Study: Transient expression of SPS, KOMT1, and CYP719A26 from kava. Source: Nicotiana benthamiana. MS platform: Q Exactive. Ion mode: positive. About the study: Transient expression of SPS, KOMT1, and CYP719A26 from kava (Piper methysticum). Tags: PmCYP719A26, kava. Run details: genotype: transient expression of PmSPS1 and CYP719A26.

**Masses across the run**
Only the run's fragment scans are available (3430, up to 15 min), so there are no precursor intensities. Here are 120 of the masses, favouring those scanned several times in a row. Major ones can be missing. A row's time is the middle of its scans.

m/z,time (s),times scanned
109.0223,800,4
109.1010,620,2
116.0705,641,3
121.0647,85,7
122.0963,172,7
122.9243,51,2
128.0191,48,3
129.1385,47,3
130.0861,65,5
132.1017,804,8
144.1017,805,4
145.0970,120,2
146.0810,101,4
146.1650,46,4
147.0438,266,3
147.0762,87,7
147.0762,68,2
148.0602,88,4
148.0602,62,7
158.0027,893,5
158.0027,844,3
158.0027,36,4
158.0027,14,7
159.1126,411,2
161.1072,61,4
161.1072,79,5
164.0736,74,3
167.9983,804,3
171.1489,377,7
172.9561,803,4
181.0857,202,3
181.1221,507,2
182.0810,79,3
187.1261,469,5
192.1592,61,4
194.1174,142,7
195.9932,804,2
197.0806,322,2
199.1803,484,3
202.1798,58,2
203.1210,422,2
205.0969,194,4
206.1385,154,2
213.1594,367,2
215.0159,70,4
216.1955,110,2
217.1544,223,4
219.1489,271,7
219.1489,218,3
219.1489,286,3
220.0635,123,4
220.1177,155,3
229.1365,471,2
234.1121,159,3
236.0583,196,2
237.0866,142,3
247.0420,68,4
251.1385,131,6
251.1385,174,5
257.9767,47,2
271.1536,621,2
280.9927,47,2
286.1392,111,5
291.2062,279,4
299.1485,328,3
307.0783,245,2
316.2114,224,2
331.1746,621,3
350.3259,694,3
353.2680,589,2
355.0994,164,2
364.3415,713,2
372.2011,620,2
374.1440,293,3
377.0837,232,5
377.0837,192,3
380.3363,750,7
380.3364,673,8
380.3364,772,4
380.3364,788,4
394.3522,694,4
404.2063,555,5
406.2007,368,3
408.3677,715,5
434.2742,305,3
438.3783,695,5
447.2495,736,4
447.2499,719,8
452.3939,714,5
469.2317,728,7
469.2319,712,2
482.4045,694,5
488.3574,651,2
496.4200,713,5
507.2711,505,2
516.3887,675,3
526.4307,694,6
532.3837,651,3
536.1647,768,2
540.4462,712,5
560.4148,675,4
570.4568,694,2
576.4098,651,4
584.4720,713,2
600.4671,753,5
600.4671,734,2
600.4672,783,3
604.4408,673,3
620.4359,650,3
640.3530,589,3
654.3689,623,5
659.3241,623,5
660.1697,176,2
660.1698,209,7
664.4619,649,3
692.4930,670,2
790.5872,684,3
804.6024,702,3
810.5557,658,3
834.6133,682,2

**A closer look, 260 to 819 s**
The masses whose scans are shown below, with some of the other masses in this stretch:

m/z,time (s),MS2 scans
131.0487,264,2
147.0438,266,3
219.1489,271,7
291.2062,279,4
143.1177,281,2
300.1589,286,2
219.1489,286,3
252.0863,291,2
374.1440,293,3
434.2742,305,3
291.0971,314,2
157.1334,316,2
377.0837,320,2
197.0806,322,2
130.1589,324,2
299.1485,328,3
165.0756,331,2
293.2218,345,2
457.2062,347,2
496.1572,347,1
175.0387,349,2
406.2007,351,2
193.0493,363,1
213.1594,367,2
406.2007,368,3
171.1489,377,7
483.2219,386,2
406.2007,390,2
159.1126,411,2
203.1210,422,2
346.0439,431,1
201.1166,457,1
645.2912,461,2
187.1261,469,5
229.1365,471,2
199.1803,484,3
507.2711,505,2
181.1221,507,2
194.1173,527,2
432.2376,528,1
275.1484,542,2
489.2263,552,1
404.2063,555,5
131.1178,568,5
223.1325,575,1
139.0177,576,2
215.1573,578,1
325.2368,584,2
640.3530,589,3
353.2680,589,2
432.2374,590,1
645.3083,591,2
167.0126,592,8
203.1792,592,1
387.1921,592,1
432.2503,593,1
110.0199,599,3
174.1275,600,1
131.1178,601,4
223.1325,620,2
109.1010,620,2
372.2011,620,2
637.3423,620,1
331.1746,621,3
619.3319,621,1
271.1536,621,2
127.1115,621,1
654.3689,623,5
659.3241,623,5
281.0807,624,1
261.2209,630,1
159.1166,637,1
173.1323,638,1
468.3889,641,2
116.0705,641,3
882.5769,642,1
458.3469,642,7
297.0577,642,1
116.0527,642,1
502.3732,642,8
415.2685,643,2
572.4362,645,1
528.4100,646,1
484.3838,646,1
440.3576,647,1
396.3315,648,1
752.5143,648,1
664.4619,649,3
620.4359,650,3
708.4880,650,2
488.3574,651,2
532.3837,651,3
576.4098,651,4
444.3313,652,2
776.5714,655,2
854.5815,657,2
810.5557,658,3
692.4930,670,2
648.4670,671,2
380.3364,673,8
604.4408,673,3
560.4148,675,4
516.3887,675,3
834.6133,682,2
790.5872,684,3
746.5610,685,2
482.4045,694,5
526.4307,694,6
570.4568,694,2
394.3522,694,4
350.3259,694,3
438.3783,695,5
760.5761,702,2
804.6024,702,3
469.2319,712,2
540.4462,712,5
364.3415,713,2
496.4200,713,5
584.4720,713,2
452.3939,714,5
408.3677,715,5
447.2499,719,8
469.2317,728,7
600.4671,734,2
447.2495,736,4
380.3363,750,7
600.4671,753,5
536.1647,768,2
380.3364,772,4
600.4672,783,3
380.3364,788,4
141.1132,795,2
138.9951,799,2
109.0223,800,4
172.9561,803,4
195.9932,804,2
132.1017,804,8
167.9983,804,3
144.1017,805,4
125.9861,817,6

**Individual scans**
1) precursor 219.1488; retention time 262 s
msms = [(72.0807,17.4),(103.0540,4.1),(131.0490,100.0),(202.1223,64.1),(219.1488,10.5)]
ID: The ion is C13H19N2O+.

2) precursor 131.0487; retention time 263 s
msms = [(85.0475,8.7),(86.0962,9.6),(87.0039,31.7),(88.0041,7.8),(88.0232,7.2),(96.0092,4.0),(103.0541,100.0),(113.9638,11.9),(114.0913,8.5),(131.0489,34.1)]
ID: The ion is C9H7O+.

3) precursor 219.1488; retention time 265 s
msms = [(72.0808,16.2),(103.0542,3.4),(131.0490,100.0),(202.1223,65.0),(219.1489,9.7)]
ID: Fragments: 202.1223 C13H16NO+, 131.0490 C9H7O+, 72.0808 C4H10N+. The ion is C13H19N2O+.

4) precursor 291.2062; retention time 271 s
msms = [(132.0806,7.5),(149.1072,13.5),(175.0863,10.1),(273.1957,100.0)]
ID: Assigned product ions: 273.1957 C17H25N2O+, 175.0863 C10H11N2O+, 149.1072 C9H13N2+, 132.0806 C9H10N+. Ion C17H27N2O2+, likely [M+H]+ of C17H26N2O2; structure open.

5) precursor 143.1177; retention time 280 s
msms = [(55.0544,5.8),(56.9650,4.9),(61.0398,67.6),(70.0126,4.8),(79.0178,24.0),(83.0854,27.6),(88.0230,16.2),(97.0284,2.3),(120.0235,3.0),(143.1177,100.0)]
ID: Assigned ions: 83.0854 C6H11+, 55.0544 C4H7+. Ion C7H15N2O+, likely [M+H]+ of C7H14N2O; structure open.
Chance of each structure for C7H14N2O [M+H]+:
  cyclohexylurea, NC(=O)NC1CCCCC1: 0.35
  N-cyclohexyl-N-methylnitrous amide, CN(N=O)C1CCCCC1: 0.04
  other: 0.61

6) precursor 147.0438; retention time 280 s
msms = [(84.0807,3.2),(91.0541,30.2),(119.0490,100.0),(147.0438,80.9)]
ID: Assigned product ions: 119.0490 C8H7O+, 91.0541 C7H7+. The ion is C9H7O2+.

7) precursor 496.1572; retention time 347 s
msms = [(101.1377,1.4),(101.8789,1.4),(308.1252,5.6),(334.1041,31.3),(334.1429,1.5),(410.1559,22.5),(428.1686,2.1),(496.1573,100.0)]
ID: Mass differences fit C3H2O3 to 410.1559, C6H10O5 to 334.1041. Formula candidates: C24H27NNaO9+ 0.56. If right, neutral C24H27NO9, [M+Na]+. Under C24H27NNaO9+: fragment formulas: 410.1559 C21H25NNaO6+, 334.1041 C18H17NNaO4+, 308.1252 C17H19NNaO3+.

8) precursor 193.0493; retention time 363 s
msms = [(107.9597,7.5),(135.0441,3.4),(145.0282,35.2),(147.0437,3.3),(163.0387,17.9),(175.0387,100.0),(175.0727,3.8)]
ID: Mass differences fit H2O to 175.0387, CH2O to 163.0387. Fragment formulas: 175.0387 C10H7O3+, 163.0387 C9H7O3+, 145.0282 C9H5O2+. [M+H]+ of C10H8O4; best candidate, uncertain: Methylenedioxycinnamic acid, O=C(O)C=Cc1ccc2c(c1)OCO2.
Chance of each structure for C10H8O4 [M+H]+:
  Methylenedioxycinnamic acid, O=C(O)C=Cc1ccc2c(c1)OCO2: 0.62
  2-(1,3-benzodioxin-4-ylidene)acetic acid, O=C(O)C=C1OCOc2ccccc21: 0.06
  other: 0.32

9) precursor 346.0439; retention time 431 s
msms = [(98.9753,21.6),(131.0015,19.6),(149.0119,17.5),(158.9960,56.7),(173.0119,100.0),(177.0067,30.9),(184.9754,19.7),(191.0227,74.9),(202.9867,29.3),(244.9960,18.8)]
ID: Likely metal adduct ion.

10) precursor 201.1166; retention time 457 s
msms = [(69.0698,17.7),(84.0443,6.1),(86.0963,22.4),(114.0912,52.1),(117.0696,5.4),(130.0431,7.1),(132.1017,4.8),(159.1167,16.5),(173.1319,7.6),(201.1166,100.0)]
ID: By mass alone: 159.1167 C12H15+, 86.0963 C5H12N+, 69.0698 C5H9+. Possible markers: 86.0963 (leucine or isoleucine immonium).

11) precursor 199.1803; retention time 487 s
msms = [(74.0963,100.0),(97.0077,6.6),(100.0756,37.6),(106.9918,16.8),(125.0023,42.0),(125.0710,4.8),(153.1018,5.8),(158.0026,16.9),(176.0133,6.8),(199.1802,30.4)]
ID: Assigned ions: 100.0756 C5H10NO+, 74.0963 C4H12N+. [M+H]+ of C11H22N2O; best candidate, uncertain: 3-cyclohexyl-1,1-diethylurea, CCN(CC)C(=O)NC1CCCCC1. Class: Organic carbonic acids and derivatives.
Chance of each structure for C11H22N2O [M+H]+:
  3-cyclohexyl-1,1-diethylurea, CCN(CC)C(=O)NC1CCCCC1: 0.50
  other: 0.50

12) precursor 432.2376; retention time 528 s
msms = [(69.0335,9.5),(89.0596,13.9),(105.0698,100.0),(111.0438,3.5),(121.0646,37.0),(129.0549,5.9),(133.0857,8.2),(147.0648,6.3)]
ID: Ion C24H34NO6+, likely [M+NH4]+ of C24H30O6; structure open.
Chance of each structure for C24H30O6 [M+NH4]+:
  Cc1ccc(C2OC3COC(c4ccc(C(C)C)cc4)OC3C(C(O)CO)O2)cc1 (in silico): 0.11
  other: 0.89

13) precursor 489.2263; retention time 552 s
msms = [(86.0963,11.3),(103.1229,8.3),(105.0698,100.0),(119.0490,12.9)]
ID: By mass alone: 105.0698 C8H9+, 103.1229 C5H15N2+, 86.0963 C5H12N+.

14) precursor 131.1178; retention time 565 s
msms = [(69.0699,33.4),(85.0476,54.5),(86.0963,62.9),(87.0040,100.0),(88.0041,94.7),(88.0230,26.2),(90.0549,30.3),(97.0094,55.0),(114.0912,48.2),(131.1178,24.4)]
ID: Mass differences fit NH3 to 114.0912, CH3NO to 86.0963. Assigned ions: 114.0912 C6H12NO+, 86.0963 C5H12N+, 69.0699 C5H9+. Ion C6H15N2O+, likely [M+H]+ of C6H14N2O; structure open. Much of the strong signal is not assigned to this ion.

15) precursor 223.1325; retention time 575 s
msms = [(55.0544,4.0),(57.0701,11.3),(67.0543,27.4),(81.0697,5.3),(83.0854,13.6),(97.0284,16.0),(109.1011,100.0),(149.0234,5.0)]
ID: Fragment formulas: 109.1011 C8H13+, 97.0284 C5H5O2+, 83.0854 C6H11+, 67.0543 C5H7+. Ion C13H19O3+, likely [M+H]+ of C13H18O3; structure open.

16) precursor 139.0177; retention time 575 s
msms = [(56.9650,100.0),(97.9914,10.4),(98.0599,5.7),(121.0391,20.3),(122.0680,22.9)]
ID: No confident match or formula.

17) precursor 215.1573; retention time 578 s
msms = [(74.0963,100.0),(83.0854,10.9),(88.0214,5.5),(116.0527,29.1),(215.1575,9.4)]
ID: Fragment formulas: 116.0527 C5H10NS+, 88.0214 C3H6NS+, 83.0854 C6H11+, 74.0963 C4H12N+. Likely 3-cyclohexyl-1,1-diethylthiourea, CCN(CC)C(=S)NC1CCCCC1 (C11H22N2S, [M+H]+). Class: Thioureas.
Chance of each structure for C11H22N2S [M+H]+:
  3-cyclohexyl-1,1-diethylthiourea, CCN(CC)C(=S)NC1CCCCC1: 0.77
  other: 0.23

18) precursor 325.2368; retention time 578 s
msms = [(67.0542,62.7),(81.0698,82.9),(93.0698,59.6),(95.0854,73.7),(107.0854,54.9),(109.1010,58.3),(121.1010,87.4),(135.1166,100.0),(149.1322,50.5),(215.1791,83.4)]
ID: Assigned ions: 135.1166 C10H15+, 121.1010 C9H13+. Probably MG 16:3, C19H32O4, as [M+H]+.

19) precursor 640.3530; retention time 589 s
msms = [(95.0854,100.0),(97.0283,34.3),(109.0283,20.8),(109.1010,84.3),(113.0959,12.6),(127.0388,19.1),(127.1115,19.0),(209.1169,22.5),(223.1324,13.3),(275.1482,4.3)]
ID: Peaks explained: 209.1169 C12H17O3+, 109.1010 C8H13+, 97.0283 C5H5O2+, 95.0854 C7H11+. [M+NH4]+ of C29H50O14; a weak lead is CCC(C)CCCC(=O)OC1C(OC2(CO)OC(COC(C)=O)C(O)C2O)OC(CO)C(O)C1OC(=O)CCCC(C)C or something close to it.

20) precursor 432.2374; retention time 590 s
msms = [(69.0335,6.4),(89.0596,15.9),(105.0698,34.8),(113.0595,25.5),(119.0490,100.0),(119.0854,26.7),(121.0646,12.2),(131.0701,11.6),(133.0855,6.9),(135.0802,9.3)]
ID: Fragments: 119.0854 C9H11+, 119.0490 C8H7O+, 105.0698 C8H9+. Ion C24H34NO6+, likely [M+NH4]+ of C24H30O6; structure open.

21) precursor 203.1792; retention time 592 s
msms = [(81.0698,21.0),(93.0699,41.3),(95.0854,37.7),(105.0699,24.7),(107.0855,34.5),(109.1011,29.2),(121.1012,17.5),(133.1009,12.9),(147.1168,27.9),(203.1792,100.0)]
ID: Mass differences fit C4H8 to 147.1168. By mass alone: 147.1168 C11H15+, 109.1011 C8H13+, 107.0855 C8H11+, 95.0854 C7H11+, 93.0699 C7H9+.

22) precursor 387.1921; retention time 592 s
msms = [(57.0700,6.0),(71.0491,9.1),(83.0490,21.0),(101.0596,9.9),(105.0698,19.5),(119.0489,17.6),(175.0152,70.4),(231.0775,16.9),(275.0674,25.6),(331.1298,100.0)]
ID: Mass differences fit C4H8 to 331.1298. Assigned ions: 119.0489 C8H7O+, 105.0698 C8H9+, 83.0490 C5H7O+. Ion formula probably C21H27N2O5+.

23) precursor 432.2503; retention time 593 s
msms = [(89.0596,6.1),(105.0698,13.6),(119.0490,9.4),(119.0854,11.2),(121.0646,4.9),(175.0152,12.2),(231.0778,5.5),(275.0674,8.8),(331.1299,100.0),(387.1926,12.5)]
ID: Mass differences fit C2H7N to 387.1926. Formula candidates: C21H39NO6P+ 0.62. Under C21H39NO6P+: assigned product ions: 387.1926 C19H32O6P+, 331.1299 C15H24O6P+, 105.0698 C8H9+.

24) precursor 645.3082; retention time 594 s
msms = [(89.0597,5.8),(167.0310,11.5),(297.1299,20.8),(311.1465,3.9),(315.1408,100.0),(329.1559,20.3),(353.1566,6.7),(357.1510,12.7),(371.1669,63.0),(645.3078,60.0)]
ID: Elutes with scan 19, and together they fit one molecule, C29H50O14, as [M+NH4]+ there and [M+Na]+ here. Fragment formulas: 371.1669 C16H28NaO8+, 329.1559 C14H26NaO7+, 315.1408 C13H24NaO7+, 297.1299 C13H22NaO6+. [M+Na]+ of C29H50O14; a weak lead is CCC(C)CCCC(=O)OC1C(OC2(CO)OC(COC(C)=O)C(O)C2O)OC(CO)C(O)C1OC(=O)CCCC(C)C or something close to it.
Chance of each structure for C29H50O14 [M+Na]+:
  CCC(C)CCCC(=O)OC1C(OC2(CO)OC(COC(C)=O)C(O)C2O)OC(CO)C(O)C1OC(=O)CCCC(C)C: 0.17
  other: 0.83

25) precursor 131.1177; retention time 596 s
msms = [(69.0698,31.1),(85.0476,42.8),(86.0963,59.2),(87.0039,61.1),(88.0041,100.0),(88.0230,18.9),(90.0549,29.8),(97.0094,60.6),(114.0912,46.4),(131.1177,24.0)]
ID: Mass differences fit NH3 to 114.0912, CH3NO to 86.0963. Fragments: 114.0912 C6H12NO+, 86.0963 C5H12N+, 69.0698 C5H9+. Ion C6H15N2O+, likely [M+H]+ of C6H14N2O; structure open. Much of the strong signal is not assigned to this ion.

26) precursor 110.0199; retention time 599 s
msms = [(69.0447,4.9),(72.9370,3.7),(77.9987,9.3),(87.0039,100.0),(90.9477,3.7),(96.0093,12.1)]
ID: Likely inorganic or metal-containing ion. This scan alone may not settle the call.

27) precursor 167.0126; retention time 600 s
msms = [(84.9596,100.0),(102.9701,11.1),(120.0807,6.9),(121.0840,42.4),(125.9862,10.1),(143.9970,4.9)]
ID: Likely inorganic or metal-containing ion. This scan alone may not settle the call.

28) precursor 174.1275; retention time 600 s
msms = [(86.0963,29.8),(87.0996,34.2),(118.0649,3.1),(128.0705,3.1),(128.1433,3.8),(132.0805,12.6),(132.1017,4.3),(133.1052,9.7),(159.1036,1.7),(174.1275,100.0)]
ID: Mass differences fit C3H6 to 132.0805. Fragments: 132.0805 C9H10N+, 118.0649 C8H8N+, 86.0963 C5H12N+. The ion is C12H16N+.

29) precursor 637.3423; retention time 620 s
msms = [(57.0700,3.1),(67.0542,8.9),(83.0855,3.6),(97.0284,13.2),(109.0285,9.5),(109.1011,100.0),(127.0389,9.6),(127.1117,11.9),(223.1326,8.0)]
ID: Assigned ions: 127.1117 C8H15O+, 109.1011 C8H13+, 97.0284 C5H5O2+. [M+H]+ of C30H52O14; a weak lead is CCC(C)CCCC(=O)OC1C(OC2(CO)OC(COC(C)=O)C(O)C2O)OC(CO)C(O)C1OC(=O)CCCC(C)CC or something close to it.

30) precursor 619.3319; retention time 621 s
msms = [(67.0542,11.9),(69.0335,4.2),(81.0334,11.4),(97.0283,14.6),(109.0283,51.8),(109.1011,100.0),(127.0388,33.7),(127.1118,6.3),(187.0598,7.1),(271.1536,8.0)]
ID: Elutes with scan 29, and the two masses fit one molecule, C30H52O14, as [M+H]+ there and [M+H-H2O]+ here. Peaks explained: 109.1011 C8H13+, 109.0283 C6H5O2+. [M+H-H2O]+ of C30H52O14; a weak lead is CCC(C)CCCC(=O)OC1C(OC2(CO)OC(COC(C)=O)C(O)C2O)OC(CO)C(O)C1OC(=O)CCCC(C)CC or something close to it.

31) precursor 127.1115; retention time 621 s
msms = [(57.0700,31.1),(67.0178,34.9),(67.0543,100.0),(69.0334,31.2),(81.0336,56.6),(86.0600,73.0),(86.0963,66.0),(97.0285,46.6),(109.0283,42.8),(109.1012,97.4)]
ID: Mass differences fit H2O to 109.1012. By mass alone: 109.1012 C8H13+, 86.0963 C5H12N+, 69.0334 C4H5O+, 67.0543 C5H7+, 57.0700 C4H9+. Possible markers: 86.0963 (leucine or isoleucine immonium).

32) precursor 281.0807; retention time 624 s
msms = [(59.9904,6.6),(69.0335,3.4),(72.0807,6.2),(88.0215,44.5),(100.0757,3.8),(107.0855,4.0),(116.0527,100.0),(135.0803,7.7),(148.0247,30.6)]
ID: Peaks explained: 148.0247 C5H10NS2+, 135.0803 C9H11O+, 116.0527 C5H10NS+, 88.0215 C3H6NS+. Likely S-(diethylcarbamothioylsulfanyl) N,N-diethylcarbamothioate, CCN(CC)C(=O)SSC(=S)N(CC)CC (C10H20N2OS3, [M+H]+).
Chance of each structure for C10H20N2OS3 [M+H]+:
  S-(diethylcarbamothioylsulfanyl) N,N-diethylcarbamothioate, CCN(CC)C(=O)SSC(=S)N(CC)CC: 0.73
  other: 0.27

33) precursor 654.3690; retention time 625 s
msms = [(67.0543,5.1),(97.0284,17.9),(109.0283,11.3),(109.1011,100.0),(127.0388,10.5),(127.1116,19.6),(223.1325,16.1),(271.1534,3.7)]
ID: Appears at about the same time as scan 29, and together they fit one molecule, C30H52O14, as [M+H]+ there and [M+NH4]+ here. Peaks explained: 127.1116 C8H15O+, 109.1011 C8H13+. [M+NH4]+ of C30H52O14; a weak lead is CCC(C)CCCC(=O)OC1C(OC2(CO)OC(COC(C)=O)C(O)C2O)OC(CO)C(O)C1OC(=O)CCCC(C)CC or something close to it. Class: Saccharolipids.
Chance of each structure for C30H52O14 [M+NH4]+:
  CCC(C)CCCC(=O)OC1C(OC2(CO)OC(COC(C)=O)C(O)C2O)OC(CO)C(O)C1OC(=O)CCCC(C)CC: 0.13
  other: 0.87

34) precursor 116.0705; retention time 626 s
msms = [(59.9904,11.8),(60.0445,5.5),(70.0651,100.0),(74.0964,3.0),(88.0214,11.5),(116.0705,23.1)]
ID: Mass differences fit CH2O2 to 70.0651. Assigned product ions: 70.0651 C4H8N+, 60.0445 C2H6NO+. [M+H]+ of C5H9NO2; best candidate, uncertain: Proline, O=C(O)C1CCCN1. Class: Carboxylic acids and derivatives.
Chance of each structure for C5H9NO2 [M+H]+:
  Proline, O=C(O)C1CCCN1: 0.60
  2-(prop-1-enylamino)acetic acid, CC=CNCC(=O)O: 0.04
  other: 0.36

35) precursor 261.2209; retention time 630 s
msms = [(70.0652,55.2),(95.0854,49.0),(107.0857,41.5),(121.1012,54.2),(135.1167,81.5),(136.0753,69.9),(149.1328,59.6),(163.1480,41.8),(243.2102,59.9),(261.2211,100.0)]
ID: Mass differences fit H2O to 243.2102. By mass alone: 163.1480 C12H19+, 135.1167 C10H15+, 121.1012 C9H13+, 107.0857 C8H11+, 95.0854 C7H11+.

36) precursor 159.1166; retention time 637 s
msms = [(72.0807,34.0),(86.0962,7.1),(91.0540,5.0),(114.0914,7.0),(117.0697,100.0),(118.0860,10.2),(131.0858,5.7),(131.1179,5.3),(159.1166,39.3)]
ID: Mass differences fit C3H6 to 117.0697. The ion is C12H15+. This scan alone may not settle the call.
Chance of each structure for C12H16O [M+H-H2O]+:
  2,2,3-trimethyl-1,3-dihydroinden-1-ol, CC1c2ccccc2C(O)C1(C)C: 0.05
  4,4-dimethyl-2,3-dihydro-1H-naphthalen-1-ol, CC1(C)CCC(O)c2ccccc21: 0.04
  7-methyl-6,7,8,9-tetrahydro-5H-benzo[7]annulen-5-ol, CC1CCc2ccccc2C(O)C1: 0.04
  1,2-dimethyl-3,4-dihydro-2H-naphthalen-1-ol, CC1CCc2ccccc2C1(C)O: 0.03
  other: 0.84

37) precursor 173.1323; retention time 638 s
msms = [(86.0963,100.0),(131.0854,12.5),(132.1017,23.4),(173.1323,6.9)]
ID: Mass differences fit C3H6 to 131.0854. By mass alone: 131.0854 C10H11+.

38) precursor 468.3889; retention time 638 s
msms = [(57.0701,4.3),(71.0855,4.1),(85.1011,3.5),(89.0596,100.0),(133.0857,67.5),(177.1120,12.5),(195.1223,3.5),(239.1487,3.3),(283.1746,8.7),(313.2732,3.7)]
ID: Fragments: 283.1746 C12H27O7+, 71.0855 C5H11+, 57.0701 C4H9+. Ion C24H54NO7+, likely [M+NH4]+ of C24H50O7; structure open.
Chance of each structure for C24H50O7 [M+NH4]+:
  Hexaethylene glycol monododecyl ether, CCCCCCCCCCCCOCCOCCOCCOCCOCCOCCO: 0.38
  CCCCCCCCCCC(C)OCCOCCOCCOCCOCCOCCO (in silico): 0.05
  other: 0.57

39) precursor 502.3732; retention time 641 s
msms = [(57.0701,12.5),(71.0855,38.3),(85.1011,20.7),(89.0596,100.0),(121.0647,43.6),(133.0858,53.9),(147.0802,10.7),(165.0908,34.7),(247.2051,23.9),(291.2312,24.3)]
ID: Fragments: 247.2051 C17H27O+, 165.0908 C10H13O2+, 121.0647 C8H9O+, 71.0855 C5H11+. Ion C27H52NO7+, likely [M+NH4]+ of C27H48O7; structure open.
Chance of each structure for C27H48O7 [M+NH4]+:
  CCCCCCC(C)(C)c1ccc(OCCOCCOCCOCCOCCOCCO)cc1: 0.21
  CCCCCCCCCc1ccc(OCCOCCOCCOCCOCCOCCO)cc1: 0.14
  other: 0.65

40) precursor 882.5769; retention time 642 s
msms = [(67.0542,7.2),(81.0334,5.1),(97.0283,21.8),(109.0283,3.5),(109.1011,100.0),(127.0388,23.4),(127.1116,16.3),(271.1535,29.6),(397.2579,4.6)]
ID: Peaks explained: 271.1535 C14H23O5+, 109.1011 C8H13+. Ion C44H84NO16+, likely [M+NH4]+ of C44H80O16; structure open. Class: Saccharolipids.

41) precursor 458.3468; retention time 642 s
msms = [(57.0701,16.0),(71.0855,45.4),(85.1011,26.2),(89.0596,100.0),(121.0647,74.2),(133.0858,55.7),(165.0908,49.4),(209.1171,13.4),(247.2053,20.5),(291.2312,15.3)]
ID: Fragments: 165.0908 C10H13O2+, 121.0647 C8H9O+, 85.1011 C6H13+, 71.0855 C5H11+. [M+NH4]+ of C25H44O6; a weak lead is CCCCCCCCCc1ccc(OCCOCCOCCOCCOCCO)cc1 or something close to it.
Chance of each structure for C25H44O6 [M+NH4]+:
  CCCCCCCCCc1ccc(OCCOCCOCCOCCOCCO)cc1: 0.17
  CCCCCCC(C)(C)c1ccc(OCCOCCOCCOCCOCCO)cc1: 0.13
  other: 0.70

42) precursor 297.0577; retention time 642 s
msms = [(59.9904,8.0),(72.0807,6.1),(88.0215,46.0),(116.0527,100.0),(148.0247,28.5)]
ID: Assigned product ions: 116.0527 C5H10NS+, 88.0215 C3H6NS+, 59.9904 CH2NS+. Ion formula probably C9H17N2O5S2+. Class: Organonitrogen compounds.

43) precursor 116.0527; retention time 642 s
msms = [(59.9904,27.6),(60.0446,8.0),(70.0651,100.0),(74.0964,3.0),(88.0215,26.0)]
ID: Mass differences fit C2H4 to 88.0215, C4H8 to 59.9904. Fragments: 88.0215 C3H6NS+, 70.0651 C4H8N+, 59.9904 CH2NS+. Ion C5H10NS+, likely [M+H]+ of C5H9NS; structure open.
Chance of each structure for C5H9NS [M+H]+:
  Butyl isothiocyanate, CCCCN=C=S: 0.20
  butyl thiocyanate, CCCCSC#N: 0.03
  other: 0.77

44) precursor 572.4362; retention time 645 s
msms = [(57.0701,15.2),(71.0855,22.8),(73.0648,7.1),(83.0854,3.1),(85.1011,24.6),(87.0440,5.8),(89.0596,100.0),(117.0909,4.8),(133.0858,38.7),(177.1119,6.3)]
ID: Fragment formulas: 133.0858 C6H13O3+, 89.0596 C4H9O2+, 85.1011 C6H13+, 71.0855 C5H11+. [M+NH4]+ of C28H58O10; a weak lead is CCCCCCCCCCOCCOCCOCCOCCOCCOCCOCCOCCOCCO or something close to it. Class: Organooxygen compounds.

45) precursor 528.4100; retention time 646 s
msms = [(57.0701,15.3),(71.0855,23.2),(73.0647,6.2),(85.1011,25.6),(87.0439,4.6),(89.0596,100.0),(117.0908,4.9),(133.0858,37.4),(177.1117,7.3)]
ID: Assigned ions: 133.0858 C6H13O3+, 89.0596 C4H9O2+, 85.1011 C6H13+. [M+NH4]+ of C26H54O9; probably CCCCCCCCCCOCCOCCOCCOCCOCCOCCOCCOCCO or a near isomer.

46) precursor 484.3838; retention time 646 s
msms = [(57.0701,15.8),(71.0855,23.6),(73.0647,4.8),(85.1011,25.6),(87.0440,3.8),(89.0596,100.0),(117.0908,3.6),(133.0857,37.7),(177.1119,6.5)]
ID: Assigned ions: 133.0857 C6H13O3+, 89.0596 C4H9O2+, 85.1011 C6H13+. [M+NH4]+ of C24H50O8; a weak lead is CCCCCCCCCCOCCOCCOCCOCCOCCOCCOCCO or something close to it.

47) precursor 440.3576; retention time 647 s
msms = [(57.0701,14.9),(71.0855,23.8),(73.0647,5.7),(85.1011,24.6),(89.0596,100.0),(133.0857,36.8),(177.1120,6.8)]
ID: Fragment formulas: 133.0857 C6H13O3+, 89.0596 C4H9O2+. [M+NH4]+ of C22H46O7; a weak lead is CCCCCCCCCCOCCOCCOCCOCCOCCOCCO or something close to it.

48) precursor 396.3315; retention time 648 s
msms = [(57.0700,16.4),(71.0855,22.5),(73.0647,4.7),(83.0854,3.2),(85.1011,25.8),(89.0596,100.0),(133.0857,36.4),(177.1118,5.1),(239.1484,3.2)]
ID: Assigned product ions: 133.0857 C6H13O3+, 89.0596 C4H9O2+, 85.1011 C6H13+. [M+NH4]+ of C20H42O6; a weak lead is 2-[2-[2-[2-(2-decoxyethoxy)ethoxy]ethoxy]ethoxy]ethanol, CCCCCCCCCCOCCOCCOCCOCCOCCO or something close to it.

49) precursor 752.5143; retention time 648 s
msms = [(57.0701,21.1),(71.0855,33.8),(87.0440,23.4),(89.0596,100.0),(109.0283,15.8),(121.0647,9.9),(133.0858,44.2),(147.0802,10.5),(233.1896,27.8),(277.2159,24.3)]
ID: Ion C38H74NO13+, likely [M+NH4]+ of C38H70O13; structure open.
Chance of each structure for C38H70O13 [M+NH4]+:
  CC(C)(C)CC(C)(C)c1ccc(OCCOCCOCCOCCOCCOCCOCCOCCOCCOCCOCCOCCO)cc1: 0.47
  CCCCCCCCc1ccc(OCCOCCOCCOCCOCCOCCOCCOCCOCCOCCOCCOCCO)cc1: 0.08
  other: 0.45

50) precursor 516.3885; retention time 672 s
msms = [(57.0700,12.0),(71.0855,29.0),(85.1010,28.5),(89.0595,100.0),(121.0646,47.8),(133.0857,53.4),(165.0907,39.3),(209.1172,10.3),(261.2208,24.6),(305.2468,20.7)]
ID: [M+NH4]+ of C28H50O7; a weak lead is CCCCCCCCCCc1ccc(OCCOCCOCCOCCOCCOCCO)cc1 or something close to it.
Chance of each structure for C28H50O7 [M+NH4]+:
  CCCCCCCCCCc1ccc(OCCOCCOCCOCCOCCOCCO)cc1: 0.30
  CCCCCCCC(C)(C)c1ccc(OCCOCCOCCOCCOCCOCCO)cc1 (in silico): 0.03
  other: 0.67

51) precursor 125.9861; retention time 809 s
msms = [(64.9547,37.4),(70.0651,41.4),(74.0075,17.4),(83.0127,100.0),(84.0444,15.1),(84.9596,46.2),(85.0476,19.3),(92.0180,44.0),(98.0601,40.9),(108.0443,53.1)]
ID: Likely inorganic or metal-containing ion. This scan alone may not settle the call.

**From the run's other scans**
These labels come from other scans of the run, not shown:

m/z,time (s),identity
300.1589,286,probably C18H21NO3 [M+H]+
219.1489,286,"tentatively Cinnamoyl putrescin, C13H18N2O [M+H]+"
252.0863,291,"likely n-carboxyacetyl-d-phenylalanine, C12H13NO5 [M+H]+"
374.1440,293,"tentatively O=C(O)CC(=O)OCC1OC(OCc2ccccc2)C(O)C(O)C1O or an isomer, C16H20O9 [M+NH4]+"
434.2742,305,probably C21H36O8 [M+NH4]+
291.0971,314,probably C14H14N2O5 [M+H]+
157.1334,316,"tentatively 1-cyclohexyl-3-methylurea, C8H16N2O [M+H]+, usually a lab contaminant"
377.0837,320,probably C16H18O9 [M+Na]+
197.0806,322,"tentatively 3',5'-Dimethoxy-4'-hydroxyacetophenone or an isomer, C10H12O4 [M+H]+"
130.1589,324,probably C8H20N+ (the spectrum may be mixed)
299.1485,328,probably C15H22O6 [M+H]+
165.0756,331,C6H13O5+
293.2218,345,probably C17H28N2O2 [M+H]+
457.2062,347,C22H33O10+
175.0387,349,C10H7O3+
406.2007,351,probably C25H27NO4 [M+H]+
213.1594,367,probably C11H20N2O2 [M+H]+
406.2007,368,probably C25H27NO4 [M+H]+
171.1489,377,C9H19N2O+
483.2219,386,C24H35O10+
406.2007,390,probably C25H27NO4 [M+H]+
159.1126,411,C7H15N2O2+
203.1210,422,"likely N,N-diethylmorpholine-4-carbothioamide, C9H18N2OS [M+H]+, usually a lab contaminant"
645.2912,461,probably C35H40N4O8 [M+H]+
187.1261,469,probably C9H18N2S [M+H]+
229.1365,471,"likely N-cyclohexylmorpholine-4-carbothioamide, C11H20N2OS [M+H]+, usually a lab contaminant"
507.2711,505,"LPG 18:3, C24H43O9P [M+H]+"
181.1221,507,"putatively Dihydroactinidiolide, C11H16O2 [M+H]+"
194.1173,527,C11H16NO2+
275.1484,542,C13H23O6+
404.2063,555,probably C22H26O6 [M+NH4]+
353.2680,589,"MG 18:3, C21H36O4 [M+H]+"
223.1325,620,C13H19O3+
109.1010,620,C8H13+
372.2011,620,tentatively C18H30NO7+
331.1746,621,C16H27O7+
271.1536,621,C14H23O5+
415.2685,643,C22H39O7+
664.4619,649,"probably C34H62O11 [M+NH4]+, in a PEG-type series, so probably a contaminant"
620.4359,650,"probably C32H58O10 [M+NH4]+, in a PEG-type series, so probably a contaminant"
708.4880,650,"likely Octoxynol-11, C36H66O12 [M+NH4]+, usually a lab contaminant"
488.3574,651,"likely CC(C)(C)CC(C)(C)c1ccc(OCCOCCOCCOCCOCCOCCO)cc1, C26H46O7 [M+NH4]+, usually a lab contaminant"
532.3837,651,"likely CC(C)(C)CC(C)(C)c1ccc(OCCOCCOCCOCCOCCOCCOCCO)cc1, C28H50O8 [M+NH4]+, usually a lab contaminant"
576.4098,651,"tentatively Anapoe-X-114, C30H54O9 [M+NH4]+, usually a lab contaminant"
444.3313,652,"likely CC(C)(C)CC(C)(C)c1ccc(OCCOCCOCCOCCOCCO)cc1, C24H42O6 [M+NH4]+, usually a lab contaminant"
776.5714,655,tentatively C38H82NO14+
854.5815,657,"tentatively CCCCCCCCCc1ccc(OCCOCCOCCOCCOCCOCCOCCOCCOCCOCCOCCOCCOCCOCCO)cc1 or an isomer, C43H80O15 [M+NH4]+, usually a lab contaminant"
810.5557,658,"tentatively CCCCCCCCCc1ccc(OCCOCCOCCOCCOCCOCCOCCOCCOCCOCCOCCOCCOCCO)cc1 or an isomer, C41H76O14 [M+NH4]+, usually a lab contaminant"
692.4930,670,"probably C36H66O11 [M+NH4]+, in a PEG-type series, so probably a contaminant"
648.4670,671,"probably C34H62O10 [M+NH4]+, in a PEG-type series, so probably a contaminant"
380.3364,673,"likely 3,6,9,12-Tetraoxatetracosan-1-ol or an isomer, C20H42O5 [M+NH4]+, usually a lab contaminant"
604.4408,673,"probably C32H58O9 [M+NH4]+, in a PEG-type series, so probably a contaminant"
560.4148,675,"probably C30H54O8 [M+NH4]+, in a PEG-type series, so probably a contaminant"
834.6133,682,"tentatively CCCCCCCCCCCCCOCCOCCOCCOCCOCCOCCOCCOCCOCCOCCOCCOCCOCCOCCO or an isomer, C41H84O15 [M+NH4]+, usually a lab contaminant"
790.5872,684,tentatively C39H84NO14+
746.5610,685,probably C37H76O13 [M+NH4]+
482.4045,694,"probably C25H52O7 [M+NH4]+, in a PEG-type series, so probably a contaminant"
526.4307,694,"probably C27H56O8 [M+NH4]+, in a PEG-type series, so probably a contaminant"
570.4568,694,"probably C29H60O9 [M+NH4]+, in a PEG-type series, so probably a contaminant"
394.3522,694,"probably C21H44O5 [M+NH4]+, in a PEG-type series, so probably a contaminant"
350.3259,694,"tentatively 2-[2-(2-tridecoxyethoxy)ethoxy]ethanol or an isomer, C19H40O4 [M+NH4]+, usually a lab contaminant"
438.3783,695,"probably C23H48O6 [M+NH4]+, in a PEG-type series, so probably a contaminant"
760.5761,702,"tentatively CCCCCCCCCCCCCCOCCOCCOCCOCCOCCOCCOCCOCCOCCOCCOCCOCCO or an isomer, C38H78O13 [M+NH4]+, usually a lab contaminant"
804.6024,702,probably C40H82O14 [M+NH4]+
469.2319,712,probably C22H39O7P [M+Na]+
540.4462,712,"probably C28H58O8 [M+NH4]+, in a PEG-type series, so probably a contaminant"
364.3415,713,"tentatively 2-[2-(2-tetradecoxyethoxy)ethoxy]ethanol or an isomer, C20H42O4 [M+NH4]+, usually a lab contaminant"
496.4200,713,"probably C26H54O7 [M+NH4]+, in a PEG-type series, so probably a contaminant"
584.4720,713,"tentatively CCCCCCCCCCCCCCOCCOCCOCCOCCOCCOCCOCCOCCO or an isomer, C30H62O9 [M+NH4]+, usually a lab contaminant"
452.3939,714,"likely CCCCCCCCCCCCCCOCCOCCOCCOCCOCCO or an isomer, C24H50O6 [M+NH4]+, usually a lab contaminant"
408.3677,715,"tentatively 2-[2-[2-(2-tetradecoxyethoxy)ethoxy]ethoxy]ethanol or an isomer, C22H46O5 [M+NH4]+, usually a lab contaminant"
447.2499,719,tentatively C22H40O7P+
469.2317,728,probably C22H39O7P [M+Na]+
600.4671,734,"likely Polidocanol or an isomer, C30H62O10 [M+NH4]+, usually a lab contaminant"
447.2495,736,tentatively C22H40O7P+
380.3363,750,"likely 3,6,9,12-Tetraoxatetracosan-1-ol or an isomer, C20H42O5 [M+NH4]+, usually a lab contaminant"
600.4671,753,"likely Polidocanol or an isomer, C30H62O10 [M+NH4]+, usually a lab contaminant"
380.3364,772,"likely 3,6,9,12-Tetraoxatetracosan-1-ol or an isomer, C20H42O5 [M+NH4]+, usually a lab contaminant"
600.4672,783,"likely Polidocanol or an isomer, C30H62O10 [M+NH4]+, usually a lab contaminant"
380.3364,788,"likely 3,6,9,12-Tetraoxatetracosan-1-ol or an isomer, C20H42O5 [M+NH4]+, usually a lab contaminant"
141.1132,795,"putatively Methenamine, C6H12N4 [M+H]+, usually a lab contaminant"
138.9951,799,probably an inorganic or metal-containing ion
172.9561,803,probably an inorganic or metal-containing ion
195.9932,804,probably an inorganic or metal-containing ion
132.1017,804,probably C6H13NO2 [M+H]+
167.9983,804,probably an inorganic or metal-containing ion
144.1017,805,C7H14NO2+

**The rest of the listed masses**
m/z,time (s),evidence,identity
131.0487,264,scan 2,C9H7O+
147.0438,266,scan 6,C9H7O2+
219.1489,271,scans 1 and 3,C13H19N2O+
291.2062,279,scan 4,probably C17H26N2O2 [M+H]+
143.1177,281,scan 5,probably C7H14N2O [M+H]+
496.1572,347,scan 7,not assigned
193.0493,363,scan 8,"tentatively Methylenedioxycinnamic acid, C10H8O4 [M+H]+"
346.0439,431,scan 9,probably a metal adduct ion
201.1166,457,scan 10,not assigned
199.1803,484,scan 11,"tentatively 3-cyclohexyl-1,1-diethylurea, C11H22N2O [M+H]+"
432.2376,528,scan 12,probably C24H30O6 [M+NH4]+
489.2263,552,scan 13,not assigned
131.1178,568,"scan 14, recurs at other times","probably C6H14N2O [M+H]+ (the spectrum may be mixed) (perhaps background, or a peak's tail)"
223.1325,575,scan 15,probably C13H18O3 [M+H]+
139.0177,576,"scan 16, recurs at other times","not assigned (perhaps background, or a peak's tail)"
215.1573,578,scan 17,"likely 3-cyclohexyl-1,1-diethylthiourea, C11H22N2S [M+H]+, usually a lab contaminant"
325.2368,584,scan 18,"likely MG 16:3, C19H32O4 [M+H]+"
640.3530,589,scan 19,"tentatively CCC(C)CCCC(=O)OC1C(OC2(CO)OC(COC(C)=O)C(O)C2O)OC(CO)C(O)C1OC(=O)CCCC(C)C or an isomer, C29H50O14 [M+NH4]+"
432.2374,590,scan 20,probably C24H30O6 [M+NH4]+
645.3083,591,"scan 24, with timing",probably [M+Na]+ of the molecule that gives 640.3530 (C29H50O14)
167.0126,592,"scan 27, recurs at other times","probably an inorganic or metal-containing ion (perhaps background, or a peak's tail)"
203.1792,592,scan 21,not assigned
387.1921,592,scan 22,tentatively C21H27N2O5+
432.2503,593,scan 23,not assigned
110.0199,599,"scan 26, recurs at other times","probably an inorganic or metal-containing ion (perhaps background, or a peak's tail)"
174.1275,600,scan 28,probably C12H16N+
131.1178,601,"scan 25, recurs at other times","probably C6H14N2O [M+H]+ (the spectrum may be mixed) (perhaps background, or a peak's tail)"
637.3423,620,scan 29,"tentatively CCC(C)CCCC(=O)OC1C(OC2(CO)OC(COC(C)=O)C(O)C2O)OC(CO)C(O)C1OC(=O)CCCC(C)CC or an isomer, C30H52O14 [M+H]+"
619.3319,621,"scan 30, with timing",probably [M+H-H2O]+ of the molecule that gives 637.3423 (C30H52O14)
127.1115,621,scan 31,not assigned
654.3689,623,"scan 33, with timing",probably [M+NH4]+ of the molecule that gives 637.3423 (C30H52O14)
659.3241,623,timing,probably [M+Na]+ of the molecule that gives 637.3423 (C30H52O14)
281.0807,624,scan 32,"likely S-(diethylcarbamothioylsulfanyl) N,N-diethylcarbamothioate, C10H20N2OS3 [M+H]+, usually a lab contaminant"
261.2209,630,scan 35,not assigned
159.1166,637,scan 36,probably C12H15+
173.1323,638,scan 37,not assigned
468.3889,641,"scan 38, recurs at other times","probably C24H50O7 [M+NH4]+ (perhaps background, or a peak's tail)"
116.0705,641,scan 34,"tentatively Proline, C5H9NO2 [M+H]+"
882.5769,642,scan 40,probably C44H80O16 [M+NH4]+
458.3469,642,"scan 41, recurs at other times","tentatively CCCCCCCCCc1ccc(OCCOCCOCCOCCOCCO)cc1 or an isomer, C25H44O6 [M+NH4]+, usually a lab contaminant (perhaps background, or a peak's tail)"
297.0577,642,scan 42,tentatively C9H17N2O5S2+
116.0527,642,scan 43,probably C5H9NS [M+H]+
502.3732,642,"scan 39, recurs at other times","probably C27H48O7 [M+NH4]+ (perhaps background, or a peak's tail)"
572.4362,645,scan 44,"tentatively CCCCCCCCCCOCCOCCOCCOCCOCCOCCOCCOCCOCCO or an isomer, C28H58O10 [M+NH4]+, usually a lab contaminant"
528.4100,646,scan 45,"likely CCCCCCCCCCOCCOCCOCCOCCOCCOCCOCCOCCO or an isomer, C26H54O9 [M+NH4]+, usually a lab contaminant"
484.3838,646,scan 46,"tentatively CCCCCCCCCCOCCOCCOCCOCCOCCOCCOCCO or an isomer, C24H50O8 [M+NH4]+, usually a lab contaminant"
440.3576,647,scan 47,"tentatively CCCCCCCCCCOCCOCCOCCOCCOCCOCCO or an isomer, C22H46O7 [M+NH4]+, usually a lab contaminant"
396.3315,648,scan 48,"tentatively 2-[2-[2-[2-(2-decoxyethoxy)ethoxy]ethoxy]ethoxy]ethanol or an isomer, C20H42O6 [M+NH4]+, usually a lab contaminant"
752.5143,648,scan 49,"probably C38H70O13 [M+NH4]+, in a PEG-type series, so probably a contaminant"
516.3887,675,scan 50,"tentatively CCCCCCCCCCc1ccc(OCCOCCOCCOCCOCCOCCO)cc1 or an isomer, C28H50O7 [M+NH4]+, usually a lab contaminant"
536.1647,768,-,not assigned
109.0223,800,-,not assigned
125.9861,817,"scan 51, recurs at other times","probably an inorganic or metal-containing ion (perhaps background, or a peak's tail)"

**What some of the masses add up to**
- At 589 s, 2 masses probably come from one molecule, tentatively CCC(C)CCCC(=O)OC1C(OC2(CO)OC(COC(C)=O)C(O)C2O)OC(CO)C(O)C1OC(=O)CCCC(C)C or an isomer (C29H50O14): 640.3530 [M+NH4]+ and 645.3083 [M+Na]+.
- At 620 s, 4 masses probably come from one molecule, tentatively CCC(C)CCCC(=O)OC1C(OC2(CO)OC(COC(C)=O)C(O)C2O)OC(CO)C(O)C1OC(=O)CCCC(C)CC or an isomer (C30H52O14): 637.3423 [M+H]+, 659.3241 [M+Na]+, 654.3689 [M+NH4]+ and 619.3319 [M+H-H2O]+.